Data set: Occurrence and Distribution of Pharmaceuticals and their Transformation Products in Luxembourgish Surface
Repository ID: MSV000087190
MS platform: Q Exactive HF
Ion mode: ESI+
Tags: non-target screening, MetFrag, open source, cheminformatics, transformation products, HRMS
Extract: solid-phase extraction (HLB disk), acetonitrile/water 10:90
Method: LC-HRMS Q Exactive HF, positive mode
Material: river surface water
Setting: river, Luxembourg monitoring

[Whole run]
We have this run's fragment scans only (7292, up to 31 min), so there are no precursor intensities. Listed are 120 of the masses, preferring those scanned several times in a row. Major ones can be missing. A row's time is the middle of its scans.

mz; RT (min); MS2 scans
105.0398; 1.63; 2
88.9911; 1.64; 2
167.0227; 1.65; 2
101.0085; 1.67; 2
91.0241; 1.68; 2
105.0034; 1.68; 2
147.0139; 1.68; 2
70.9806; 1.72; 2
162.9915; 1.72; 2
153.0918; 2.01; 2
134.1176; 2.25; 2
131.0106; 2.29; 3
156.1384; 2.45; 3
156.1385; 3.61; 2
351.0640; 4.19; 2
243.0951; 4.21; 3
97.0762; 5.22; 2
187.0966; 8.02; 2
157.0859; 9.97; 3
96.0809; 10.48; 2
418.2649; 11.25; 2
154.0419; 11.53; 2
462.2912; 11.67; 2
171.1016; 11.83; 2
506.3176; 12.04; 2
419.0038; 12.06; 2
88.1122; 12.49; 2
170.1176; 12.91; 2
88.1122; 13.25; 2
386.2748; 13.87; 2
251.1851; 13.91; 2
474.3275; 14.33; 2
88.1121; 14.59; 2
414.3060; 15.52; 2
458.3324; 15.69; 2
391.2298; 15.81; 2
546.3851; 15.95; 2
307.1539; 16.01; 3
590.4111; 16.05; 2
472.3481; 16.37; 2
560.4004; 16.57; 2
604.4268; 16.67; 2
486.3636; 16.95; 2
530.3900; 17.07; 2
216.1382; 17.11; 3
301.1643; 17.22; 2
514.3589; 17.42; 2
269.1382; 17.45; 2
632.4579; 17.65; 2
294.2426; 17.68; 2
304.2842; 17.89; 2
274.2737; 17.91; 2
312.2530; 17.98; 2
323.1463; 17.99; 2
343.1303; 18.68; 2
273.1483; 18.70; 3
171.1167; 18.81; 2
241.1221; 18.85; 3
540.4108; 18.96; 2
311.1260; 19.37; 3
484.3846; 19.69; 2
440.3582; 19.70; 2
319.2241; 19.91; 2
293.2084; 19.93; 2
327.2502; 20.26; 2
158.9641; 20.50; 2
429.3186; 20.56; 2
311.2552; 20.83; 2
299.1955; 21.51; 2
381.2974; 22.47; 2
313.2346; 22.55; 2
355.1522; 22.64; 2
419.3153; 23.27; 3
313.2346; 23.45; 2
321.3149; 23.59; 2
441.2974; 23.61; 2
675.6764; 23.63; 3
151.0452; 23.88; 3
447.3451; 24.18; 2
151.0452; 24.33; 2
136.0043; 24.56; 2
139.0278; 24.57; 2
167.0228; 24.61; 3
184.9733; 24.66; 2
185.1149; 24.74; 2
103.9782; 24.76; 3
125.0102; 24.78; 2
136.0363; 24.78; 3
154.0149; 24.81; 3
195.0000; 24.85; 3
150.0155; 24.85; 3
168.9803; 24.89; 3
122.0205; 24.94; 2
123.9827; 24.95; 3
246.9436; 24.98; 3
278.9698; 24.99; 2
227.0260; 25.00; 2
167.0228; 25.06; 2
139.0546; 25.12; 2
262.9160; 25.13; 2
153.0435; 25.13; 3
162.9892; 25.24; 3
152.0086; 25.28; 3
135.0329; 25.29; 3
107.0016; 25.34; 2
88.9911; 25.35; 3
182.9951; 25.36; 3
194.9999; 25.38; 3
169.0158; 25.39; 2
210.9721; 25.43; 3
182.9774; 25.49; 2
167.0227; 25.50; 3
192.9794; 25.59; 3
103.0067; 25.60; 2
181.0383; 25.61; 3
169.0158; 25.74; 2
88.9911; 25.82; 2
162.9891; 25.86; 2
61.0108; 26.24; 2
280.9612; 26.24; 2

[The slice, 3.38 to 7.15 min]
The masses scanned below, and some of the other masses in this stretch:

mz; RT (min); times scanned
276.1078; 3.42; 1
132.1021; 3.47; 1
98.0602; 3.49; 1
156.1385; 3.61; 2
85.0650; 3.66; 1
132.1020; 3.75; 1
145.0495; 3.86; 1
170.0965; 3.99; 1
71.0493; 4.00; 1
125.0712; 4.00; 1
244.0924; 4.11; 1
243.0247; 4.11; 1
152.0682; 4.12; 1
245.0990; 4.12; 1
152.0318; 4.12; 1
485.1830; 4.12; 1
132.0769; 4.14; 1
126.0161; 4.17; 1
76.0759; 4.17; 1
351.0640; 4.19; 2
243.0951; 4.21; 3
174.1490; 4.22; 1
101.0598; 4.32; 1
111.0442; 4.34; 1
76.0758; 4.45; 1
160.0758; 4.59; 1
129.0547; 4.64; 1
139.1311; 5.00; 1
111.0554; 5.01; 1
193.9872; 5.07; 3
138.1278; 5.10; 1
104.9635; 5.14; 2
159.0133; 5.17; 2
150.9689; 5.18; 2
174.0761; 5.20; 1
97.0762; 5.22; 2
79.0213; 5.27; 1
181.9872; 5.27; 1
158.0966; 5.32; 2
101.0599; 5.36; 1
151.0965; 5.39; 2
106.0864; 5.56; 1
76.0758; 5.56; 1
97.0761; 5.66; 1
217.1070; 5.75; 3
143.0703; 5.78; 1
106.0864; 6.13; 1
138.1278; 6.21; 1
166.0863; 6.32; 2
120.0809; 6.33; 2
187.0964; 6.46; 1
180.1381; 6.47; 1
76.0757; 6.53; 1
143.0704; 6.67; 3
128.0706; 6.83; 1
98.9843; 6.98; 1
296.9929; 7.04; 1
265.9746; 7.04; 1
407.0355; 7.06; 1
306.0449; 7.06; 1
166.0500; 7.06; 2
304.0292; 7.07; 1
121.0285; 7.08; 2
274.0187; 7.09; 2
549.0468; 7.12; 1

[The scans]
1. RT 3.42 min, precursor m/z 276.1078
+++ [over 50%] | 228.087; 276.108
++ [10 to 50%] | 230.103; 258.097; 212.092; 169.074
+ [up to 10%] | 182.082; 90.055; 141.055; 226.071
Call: The ion is C11H18NO7+.
Peaks: 169.074: C8H11NO3+•; 182.082: C9H12NO3+; 212.092: C10H14NO4+; 228.087: C10H14NO5+; 230.103: C10H16NO5+; 258.097: C11H16NO6+; 276.108: C11H18NO7+ precursor

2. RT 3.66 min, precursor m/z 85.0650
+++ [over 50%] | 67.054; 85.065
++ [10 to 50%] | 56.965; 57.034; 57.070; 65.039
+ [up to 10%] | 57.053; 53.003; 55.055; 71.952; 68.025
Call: Ion C5H9O+, likely [M+H]+ of C5H8O; structure open.
Structure candidates for C5H8O [M+H]+, most likely first: Cyclopentanone, O=C1CCCC1: 0.33; other: 0.67
Peaks: 55.055: C4H7+; 57.034: C3H5O+; 57.070: C4H9+; 67.054: C5H7+; 85.065: C5H9O+ precursor

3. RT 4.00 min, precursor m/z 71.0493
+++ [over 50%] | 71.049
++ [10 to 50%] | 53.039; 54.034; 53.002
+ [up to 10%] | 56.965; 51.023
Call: Ion C4H7O+, likely [M+H]+ of C4H6O; structure open.
Structure candidates for C4H6O [M+H]+, most likely first: Methyl vinyl ketone, C=CC(C)=O: 0.29; Methacrolein, C=C(C)C=O: 0.06; other: 0.65
Peaks: 53.039: C4H5+; 71.049: C4H7O+ precursor

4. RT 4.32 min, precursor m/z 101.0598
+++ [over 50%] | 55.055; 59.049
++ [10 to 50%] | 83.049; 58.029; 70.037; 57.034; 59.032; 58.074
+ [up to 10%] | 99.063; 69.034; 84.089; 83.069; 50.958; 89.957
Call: Ion formula probably C5H9O2+. Possibly formed in the source.
Peaks: 55.055: C4H7+; 57.034: C3H5O+; 59.049: C3H7O+; 69.034: C4H5O+; 83.049: C5H7O+

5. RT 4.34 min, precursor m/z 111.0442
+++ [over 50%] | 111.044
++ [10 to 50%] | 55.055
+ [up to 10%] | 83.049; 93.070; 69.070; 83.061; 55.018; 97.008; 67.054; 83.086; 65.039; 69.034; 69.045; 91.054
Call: Ion C6H7O2+, likely [M+H]+ of C6H6O2; structure open.
Structure candidates for C6H6O2 [M+H]+, most likely first: Resorcinol, Oc1cccc(O)c1: 0.06; Hydroquinone, Oc1ccc(O)cc1: 0.06; other: 0.88
Peaks: 55.018: C3H3O+; 55.055: C4H7+; 65.039: C5H5+; 67.054: C5H7+; 69.034: C4H5O+; 83.049: C5H7O+; 111.044: C6H7O2+ precursor

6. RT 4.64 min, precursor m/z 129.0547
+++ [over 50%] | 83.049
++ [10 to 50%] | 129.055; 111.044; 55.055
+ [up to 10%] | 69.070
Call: The ion is C6H9O3+. Possibly formed in the source.
Peaks: 55.055: C4H7+; 83.049: C5H7O+; 111.044: C6H7O2+; 129.055: C6H9O3+ precursor

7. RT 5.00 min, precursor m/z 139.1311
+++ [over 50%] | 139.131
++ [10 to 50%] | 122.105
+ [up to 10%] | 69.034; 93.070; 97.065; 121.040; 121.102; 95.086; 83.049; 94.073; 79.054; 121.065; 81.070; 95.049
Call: The ion is C9H16N+. What was isolated is the M+1 isotope of that ion.

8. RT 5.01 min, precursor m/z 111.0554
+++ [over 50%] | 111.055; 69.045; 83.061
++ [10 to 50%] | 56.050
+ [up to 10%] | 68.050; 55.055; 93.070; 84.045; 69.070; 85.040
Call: Ion C5H7N2O+, likely [M+H]+ of C5H6N2O; structure open.
Structure candidates, most likely first: 1-Acetylimidazole, CC(=O)n1ccnc1 as [M+H]+: 0.25; 2-(4,5-dihydro-1H-imidazol-5-yl)acetic acid, O=C(O)CC1CN=CN1 as [M+H-H2O]+: 0.03; other: 0.72
Peaks: 55.055: C4H7+; 56.050: C3H6N+; 68.050: C4H6N+; 69.045: C3H5N2+; 83.061: C4H7N2+; 84.045: C4H6NO+; 111.055: C5H7N2O+ precursor

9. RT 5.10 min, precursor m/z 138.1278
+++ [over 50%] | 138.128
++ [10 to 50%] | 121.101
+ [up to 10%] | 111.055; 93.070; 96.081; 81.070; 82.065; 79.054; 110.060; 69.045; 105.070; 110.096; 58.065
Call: The ion is C9H16N+.
Peaks: 79.054: C6H7+; 81.070: C6H9+; 82.065: C5H8N+; 93.070: C7H9+; 96.081: C6H10N+; 121.101: C9H13+; 138.128: C9H16N+ precursor

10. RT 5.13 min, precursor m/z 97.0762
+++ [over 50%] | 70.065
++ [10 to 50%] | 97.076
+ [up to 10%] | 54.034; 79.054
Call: Ion C5H9N2+, likely [M+H]+ of C5H8N2; structure open.
Structure candidates for C5H8N2 [M+H]+, most likely first: pyrrolidine-2-carbonitrile, N#CC1CCCN1: 0.30; other: 0.70
Peaks: 54.034: C3H4N+; 70.065: C4H8N+; 97.076: C5H9N2+ precursor

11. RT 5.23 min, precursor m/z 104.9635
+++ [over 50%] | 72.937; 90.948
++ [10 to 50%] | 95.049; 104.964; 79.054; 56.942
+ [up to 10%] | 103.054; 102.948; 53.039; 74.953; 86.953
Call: Likely iron adduct ion: FeCH5O2+.

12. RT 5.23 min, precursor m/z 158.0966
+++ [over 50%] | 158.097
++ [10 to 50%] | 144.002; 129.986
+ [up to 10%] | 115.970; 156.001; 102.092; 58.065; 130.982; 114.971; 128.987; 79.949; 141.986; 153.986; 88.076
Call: Unassigned.

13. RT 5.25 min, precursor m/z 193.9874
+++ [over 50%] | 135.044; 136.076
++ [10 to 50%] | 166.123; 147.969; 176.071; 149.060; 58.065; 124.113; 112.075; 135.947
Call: Unassigned.

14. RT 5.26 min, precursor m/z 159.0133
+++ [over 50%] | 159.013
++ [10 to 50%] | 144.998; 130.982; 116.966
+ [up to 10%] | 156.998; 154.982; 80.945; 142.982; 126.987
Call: Likely inorganic or metal-containing ion. A better scan would help confirm this.

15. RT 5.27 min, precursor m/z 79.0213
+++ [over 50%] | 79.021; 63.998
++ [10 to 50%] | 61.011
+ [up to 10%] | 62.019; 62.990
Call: Best structure, with high confidence: Dimethyl sulfoxide, C[S+](C)[O-] (C2H6OS, [M+H]+).
Structure candidates for C2H6OS [M+H]+, most likely first: Dimethyl sulfoxide, C[S+](C)[O-]: 0.90; other: 0.10
Peaks: 61.011: C2H5S+; 79.021: C2H7OS+ precursor

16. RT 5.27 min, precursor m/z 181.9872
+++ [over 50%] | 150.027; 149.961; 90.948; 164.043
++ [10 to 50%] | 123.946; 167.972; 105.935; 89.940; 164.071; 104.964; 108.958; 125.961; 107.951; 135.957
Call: Likely inorganic or metal-containing ion.

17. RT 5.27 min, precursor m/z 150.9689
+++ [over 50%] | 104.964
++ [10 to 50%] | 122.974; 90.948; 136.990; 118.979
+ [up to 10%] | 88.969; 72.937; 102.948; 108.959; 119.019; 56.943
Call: Likely inorganic or metal-containing ion.

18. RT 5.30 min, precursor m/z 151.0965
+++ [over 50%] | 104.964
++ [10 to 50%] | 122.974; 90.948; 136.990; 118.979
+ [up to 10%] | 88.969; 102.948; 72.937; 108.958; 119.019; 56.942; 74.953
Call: Ion C6H15O4+, likely [M+H]+ of C6H14O4; structure open. Much of the strong signal is not assigned to this ion.

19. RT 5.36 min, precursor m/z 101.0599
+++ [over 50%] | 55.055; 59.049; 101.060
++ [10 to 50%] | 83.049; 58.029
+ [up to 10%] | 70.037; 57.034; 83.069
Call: Ion C5H9O2+, likely [M+H]+ of C5H8O2; structure open.
Structure candidates for C5H8O2 [M+H]+, most likely first: 5-valerolactone, O=C1CCCCO1: 0.13; Gamma-Valerolactone, CC1CCC(=O)O1: 0.07; Glutaraldehyde, O=CCCCC=O: 0.05; Acetylacetone, CC(=O)CC(C)=O: 0.04; other: 0.71
Peaks: 55.055: C4H7+; 57.034: C3H5O+; 59.049: C3H7O+; 83.049: C5H7O+; 101.060: C5H9O2+ precursor

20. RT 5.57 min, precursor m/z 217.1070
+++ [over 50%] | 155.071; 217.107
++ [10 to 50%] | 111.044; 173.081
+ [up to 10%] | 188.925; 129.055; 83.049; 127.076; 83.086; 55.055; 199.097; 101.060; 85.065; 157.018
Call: Ion C10H17O5+, likely [M+H]+ of C10H16O5; structure open.
Structure candidates, most likely first: Lactone G (AA-DEG), O=C1CCCCC(=O)OCCOCCO1 as [M+H]+: 0.21; bis(2-hydroxyethyl) hexanedioate, O=C(CCCCC(=O)OCCO)OCCO as [M+H-H2O]+: 0.06; other: 0.73
Peaks: 55.055: C4H7+; 83.049: C5H7O+; 83.086: C6H11+; 101.060: C5H9O2+; 111.044: C6H7O2+; 127.076: C7H11O2+; 129.055: C6H9O3+; 155.071: C8H11O3+; 173.081: C8H13O4+; 199.097: C10H15O4+; 217.107: C10H17O5+ precursor

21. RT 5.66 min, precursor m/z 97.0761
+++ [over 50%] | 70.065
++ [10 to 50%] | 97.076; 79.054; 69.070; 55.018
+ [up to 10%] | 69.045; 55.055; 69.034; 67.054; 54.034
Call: Ion C5H9N2+, likely [M+H]+ of C5H8N2; structure open.
Structure candidates for C5H8N2 [M+H]+, most likely first: pyrrolidine-2-carbonitrile, N#CC1CCCN1: 0.30; other: 0.70
Peaks: 55.055: C4H7+; 69.045: C3H5N2+; 70.065: C4H8N+; 97.076: C5H9N2+ precursor

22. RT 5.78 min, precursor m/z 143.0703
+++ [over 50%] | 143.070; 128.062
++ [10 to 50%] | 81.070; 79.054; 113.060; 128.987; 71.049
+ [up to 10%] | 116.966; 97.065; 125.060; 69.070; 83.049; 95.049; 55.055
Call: The ion is C7H11O3+.
Peaks: 55.055: C4H7+; 69.070: C5H9+; 71.049: C4H7O+; 79.054: C6H7+; 81.070: C6H9+; 83.049: C5H7O+; 95.049: C6H7O+; 97.065: C6H9O+; 113.060: C6H9O2+; 125.060: C7H9O2+; 143.070: C7H11O3+ precursor

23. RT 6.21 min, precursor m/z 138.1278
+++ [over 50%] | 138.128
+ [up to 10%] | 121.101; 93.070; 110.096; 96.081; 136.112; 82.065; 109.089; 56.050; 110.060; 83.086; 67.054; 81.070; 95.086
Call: The ion is C9H16N+.
Peaks: 56.050: C3H6N+; 67.054: C5H7+; 81.070: C6H9+; 82.065: C5H8N+; 83.086: C6H11+; 93.070: C7H9+; 95.086: C7H11+; 96.081: C6H10N+; 110.096: C7H12N+; 121.101: C9H13+; 138.128: C9H16N+ precursor

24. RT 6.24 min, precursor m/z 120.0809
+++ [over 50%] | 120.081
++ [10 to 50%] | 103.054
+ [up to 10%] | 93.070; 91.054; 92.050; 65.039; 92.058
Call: The ion is C8H10N+. Class: Organonitrogen compounds. Possibly formed in the source.
Peaks: 65.039: C5H5+; 91.054: C7H7+; 92.050: C6H6N+; 93.070: C7H9+; 103.054: C8H7+; 120.081: C8H10N+ precursor

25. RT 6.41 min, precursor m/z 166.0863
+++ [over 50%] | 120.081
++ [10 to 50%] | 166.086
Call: Best structure, with high confidence: Phenylalanine, NC(Cc1ccccc1)C(=O)O (C9H11NO2, [M+H]+). Class: Carboxylic acids and derivatives.
Structure candidates for C9H11NO2 [M+H]+, most likely first: Phenylalanine, NC(Cc1ccccc1)C(=O)O: 0.93; other: 0.07
Peaks: 120.081: C8H10N+ phenylalanine immonium; 166.086: C9H12NO2+ precursor

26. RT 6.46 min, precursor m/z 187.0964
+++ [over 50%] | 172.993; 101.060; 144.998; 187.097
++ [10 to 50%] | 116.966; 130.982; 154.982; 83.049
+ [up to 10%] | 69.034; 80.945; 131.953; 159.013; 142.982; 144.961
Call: Ion formula probably C9H15O4+. The call may need more than this one scan. Much of the strong signal is not assigned to this ion.

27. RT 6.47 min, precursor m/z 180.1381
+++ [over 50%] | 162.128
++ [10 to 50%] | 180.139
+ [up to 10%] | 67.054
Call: The ion is C11H18NO+.
Peaks: 67.054: C5H7+; 162.128: C11H16N+; 180.139: C11H18NO+ precursor

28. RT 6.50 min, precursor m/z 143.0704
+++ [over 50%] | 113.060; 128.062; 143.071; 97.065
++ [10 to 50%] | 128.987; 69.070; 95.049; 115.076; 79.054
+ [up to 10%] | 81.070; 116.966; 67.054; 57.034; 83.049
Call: The ion is C7H11O3+.
Peaks: 57.034: C3H5O+; 67.054: C5H7+; 69.070: C5H9+; 79.054: C6H7+; 81.070: C6H9+; 83.049: C5H7O+; 95.049: C6H7O+; 97.065: C6H9O+; 113.060: C6H9O2+; 115.076: C6H11O2+; 143.071: C7H11O3+ precursor

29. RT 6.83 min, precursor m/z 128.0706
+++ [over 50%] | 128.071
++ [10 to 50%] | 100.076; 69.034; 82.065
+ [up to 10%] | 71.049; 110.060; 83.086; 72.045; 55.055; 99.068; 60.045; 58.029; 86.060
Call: Ion C6H10NO2+, likely [M+H]+ of C6H9NO2; structure open.
Peaks: 55.055: C4H7+; 58.029: C2H4NO+; 60.045: C2H6NO+; 69.034: C4H5O+; 71.049: C4H7O+; 72.045: C3H6NO+; 82.065: C5H8N+; 100.076: C5H10NO+; 110.060: C6H8NO+; 128.071: C6H10NO2+ precursor

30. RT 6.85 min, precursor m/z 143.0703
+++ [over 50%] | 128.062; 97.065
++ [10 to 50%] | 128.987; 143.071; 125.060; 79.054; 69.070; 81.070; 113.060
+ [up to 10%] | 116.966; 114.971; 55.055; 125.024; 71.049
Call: The ion is C7H11O3+.
Peaks: 55.055: C4H7+; 69.070: C5H9+; 71.049: C4H7O+; 79.054: C6H7+; 81.070: C6H9+; 97.065: C6H9O+; 113.060: C6H9O2+; 125.060: C7H9O2+; 143.071: C7H11O3+ precursor

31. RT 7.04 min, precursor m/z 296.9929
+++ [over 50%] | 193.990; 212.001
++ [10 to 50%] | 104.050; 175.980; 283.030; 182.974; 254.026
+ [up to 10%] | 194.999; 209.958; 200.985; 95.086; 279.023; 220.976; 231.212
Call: Fragments with one fitting formula: 95.086 C7H11+.

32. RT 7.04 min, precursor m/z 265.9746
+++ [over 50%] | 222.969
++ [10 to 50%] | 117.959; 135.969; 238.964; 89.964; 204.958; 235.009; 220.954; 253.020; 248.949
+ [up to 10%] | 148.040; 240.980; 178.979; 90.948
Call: Likely inorganic or metal-containing ion.

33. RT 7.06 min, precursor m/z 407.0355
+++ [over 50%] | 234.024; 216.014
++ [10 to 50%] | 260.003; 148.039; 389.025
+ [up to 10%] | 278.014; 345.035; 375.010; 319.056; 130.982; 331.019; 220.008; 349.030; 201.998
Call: Losses from the precursor: H2O to 389.025. Tentative formulas, best first: C16H11N2O11+ 0.51. Under C16H11N2O11+: fragment formulas: 389.025 C16H9N2O10+, 345.035 C15H9N2O8+, 319.056 C14H11N2O7+, 260.003 C8H6NO9+, 216.014 C7H6NO7+, 148.039 C8H6NO2+.

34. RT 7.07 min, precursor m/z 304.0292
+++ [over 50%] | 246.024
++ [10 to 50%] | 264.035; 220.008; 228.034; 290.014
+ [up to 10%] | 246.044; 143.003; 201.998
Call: Tentative formulas, best first: C15H12ClNO2P+ 0.22.

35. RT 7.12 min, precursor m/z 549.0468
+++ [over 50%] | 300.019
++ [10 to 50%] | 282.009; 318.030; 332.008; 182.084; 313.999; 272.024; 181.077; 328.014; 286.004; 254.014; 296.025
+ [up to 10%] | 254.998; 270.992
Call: Tentative formulas, best first: C18H17N2O18+ 0.16.

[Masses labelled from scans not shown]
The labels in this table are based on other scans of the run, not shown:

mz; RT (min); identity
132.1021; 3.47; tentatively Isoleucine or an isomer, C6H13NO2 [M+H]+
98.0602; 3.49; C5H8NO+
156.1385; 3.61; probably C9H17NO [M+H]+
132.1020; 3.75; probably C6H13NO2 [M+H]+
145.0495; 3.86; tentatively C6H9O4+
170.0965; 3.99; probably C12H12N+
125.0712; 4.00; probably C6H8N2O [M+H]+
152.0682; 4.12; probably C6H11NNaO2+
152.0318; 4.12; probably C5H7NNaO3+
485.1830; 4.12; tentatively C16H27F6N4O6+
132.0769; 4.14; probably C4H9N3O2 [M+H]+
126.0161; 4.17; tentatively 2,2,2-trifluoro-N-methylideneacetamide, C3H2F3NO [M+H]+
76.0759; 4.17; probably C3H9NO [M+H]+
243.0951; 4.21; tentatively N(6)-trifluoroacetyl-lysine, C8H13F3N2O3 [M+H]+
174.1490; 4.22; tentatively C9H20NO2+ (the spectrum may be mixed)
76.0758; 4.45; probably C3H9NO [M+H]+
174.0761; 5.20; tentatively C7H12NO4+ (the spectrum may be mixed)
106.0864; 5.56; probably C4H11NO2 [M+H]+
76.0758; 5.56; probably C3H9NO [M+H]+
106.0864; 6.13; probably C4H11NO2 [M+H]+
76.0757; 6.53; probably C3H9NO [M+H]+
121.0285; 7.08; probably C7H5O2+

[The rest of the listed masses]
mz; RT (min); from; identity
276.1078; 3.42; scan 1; C11H18NO7+
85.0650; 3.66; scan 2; probably C5H8O [M+H]+
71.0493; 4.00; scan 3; probably C4H6O [M+H]+
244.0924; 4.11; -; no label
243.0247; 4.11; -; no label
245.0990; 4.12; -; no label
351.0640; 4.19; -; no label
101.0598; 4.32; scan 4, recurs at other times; tentatively C5H9O2+ (perhaps background, or a peak's tail)
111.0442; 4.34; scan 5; probably C6H6O2 [M+H]+
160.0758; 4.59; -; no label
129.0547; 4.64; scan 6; C6H9O3+
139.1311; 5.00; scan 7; perhaps an isotope peak of C9H16N+
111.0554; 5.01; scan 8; probably C5H6N2O [M+H]+
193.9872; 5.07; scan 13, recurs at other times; no label (perhaps background, or a peak's tail)
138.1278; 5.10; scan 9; C9H16N+
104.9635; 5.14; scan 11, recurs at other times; probably an iron adduct ion (perhaps background, or a peak's tail)
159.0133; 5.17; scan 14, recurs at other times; probably an inorganic or metal-containing ion (perhaps background, or a peak's tail)
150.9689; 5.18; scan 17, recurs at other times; probably an inorganic or metal-containing ion (perhaps background, or a peak's tail)
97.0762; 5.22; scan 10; probably C5H8N2 [M+H]+
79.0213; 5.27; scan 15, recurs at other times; Dimethyl sulfoxide, C2H6OS [M+H]+, usually a lab contaminant (perhaps background, or a peak's tail)
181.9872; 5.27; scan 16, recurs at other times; probably an inorganic or metal-containing ion (perhaps background, or a peak's tail)
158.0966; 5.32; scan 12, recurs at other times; no label (perhaps background, or a peak's tail)
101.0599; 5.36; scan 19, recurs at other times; probably C5H8O2 [M+H]+ (perhaps background, or a peak's tail)
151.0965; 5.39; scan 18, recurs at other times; probably C6H14O4 [M+H]+ (the spectrum may be mixed) (perhaps background, or a peak's tail)
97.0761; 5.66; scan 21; probably C5H8N2 [M+H]+
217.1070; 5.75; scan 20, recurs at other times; probably C10H16O5 [M+H]+ (perhaps background, or a peak's tail)
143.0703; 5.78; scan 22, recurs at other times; C7H11O3+ (perhaps background, or a peak's tail)
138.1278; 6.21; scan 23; C9H16N+
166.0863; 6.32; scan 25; Phenylalanine, C9H11NO2 [M+H]+
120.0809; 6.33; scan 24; C8H10N+
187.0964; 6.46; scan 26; tentatively C9H15O4+ (the spectrum may be mixed)
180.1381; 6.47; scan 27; C11H18NO+
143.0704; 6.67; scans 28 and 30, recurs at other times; C7H11O3+ (perhaps background, or a peak's tail)
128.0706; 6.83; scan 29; probably C6H9NO2 [M+H]+
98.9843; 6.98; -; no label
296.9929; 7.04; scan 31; no label
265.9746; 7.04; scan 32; probably an inorganic or metal-containing ion
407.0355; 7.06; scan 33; no label
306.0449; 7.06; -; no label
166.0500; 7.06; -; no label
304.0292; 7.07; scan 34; no label
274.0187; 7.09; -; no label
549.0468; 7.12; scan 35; no label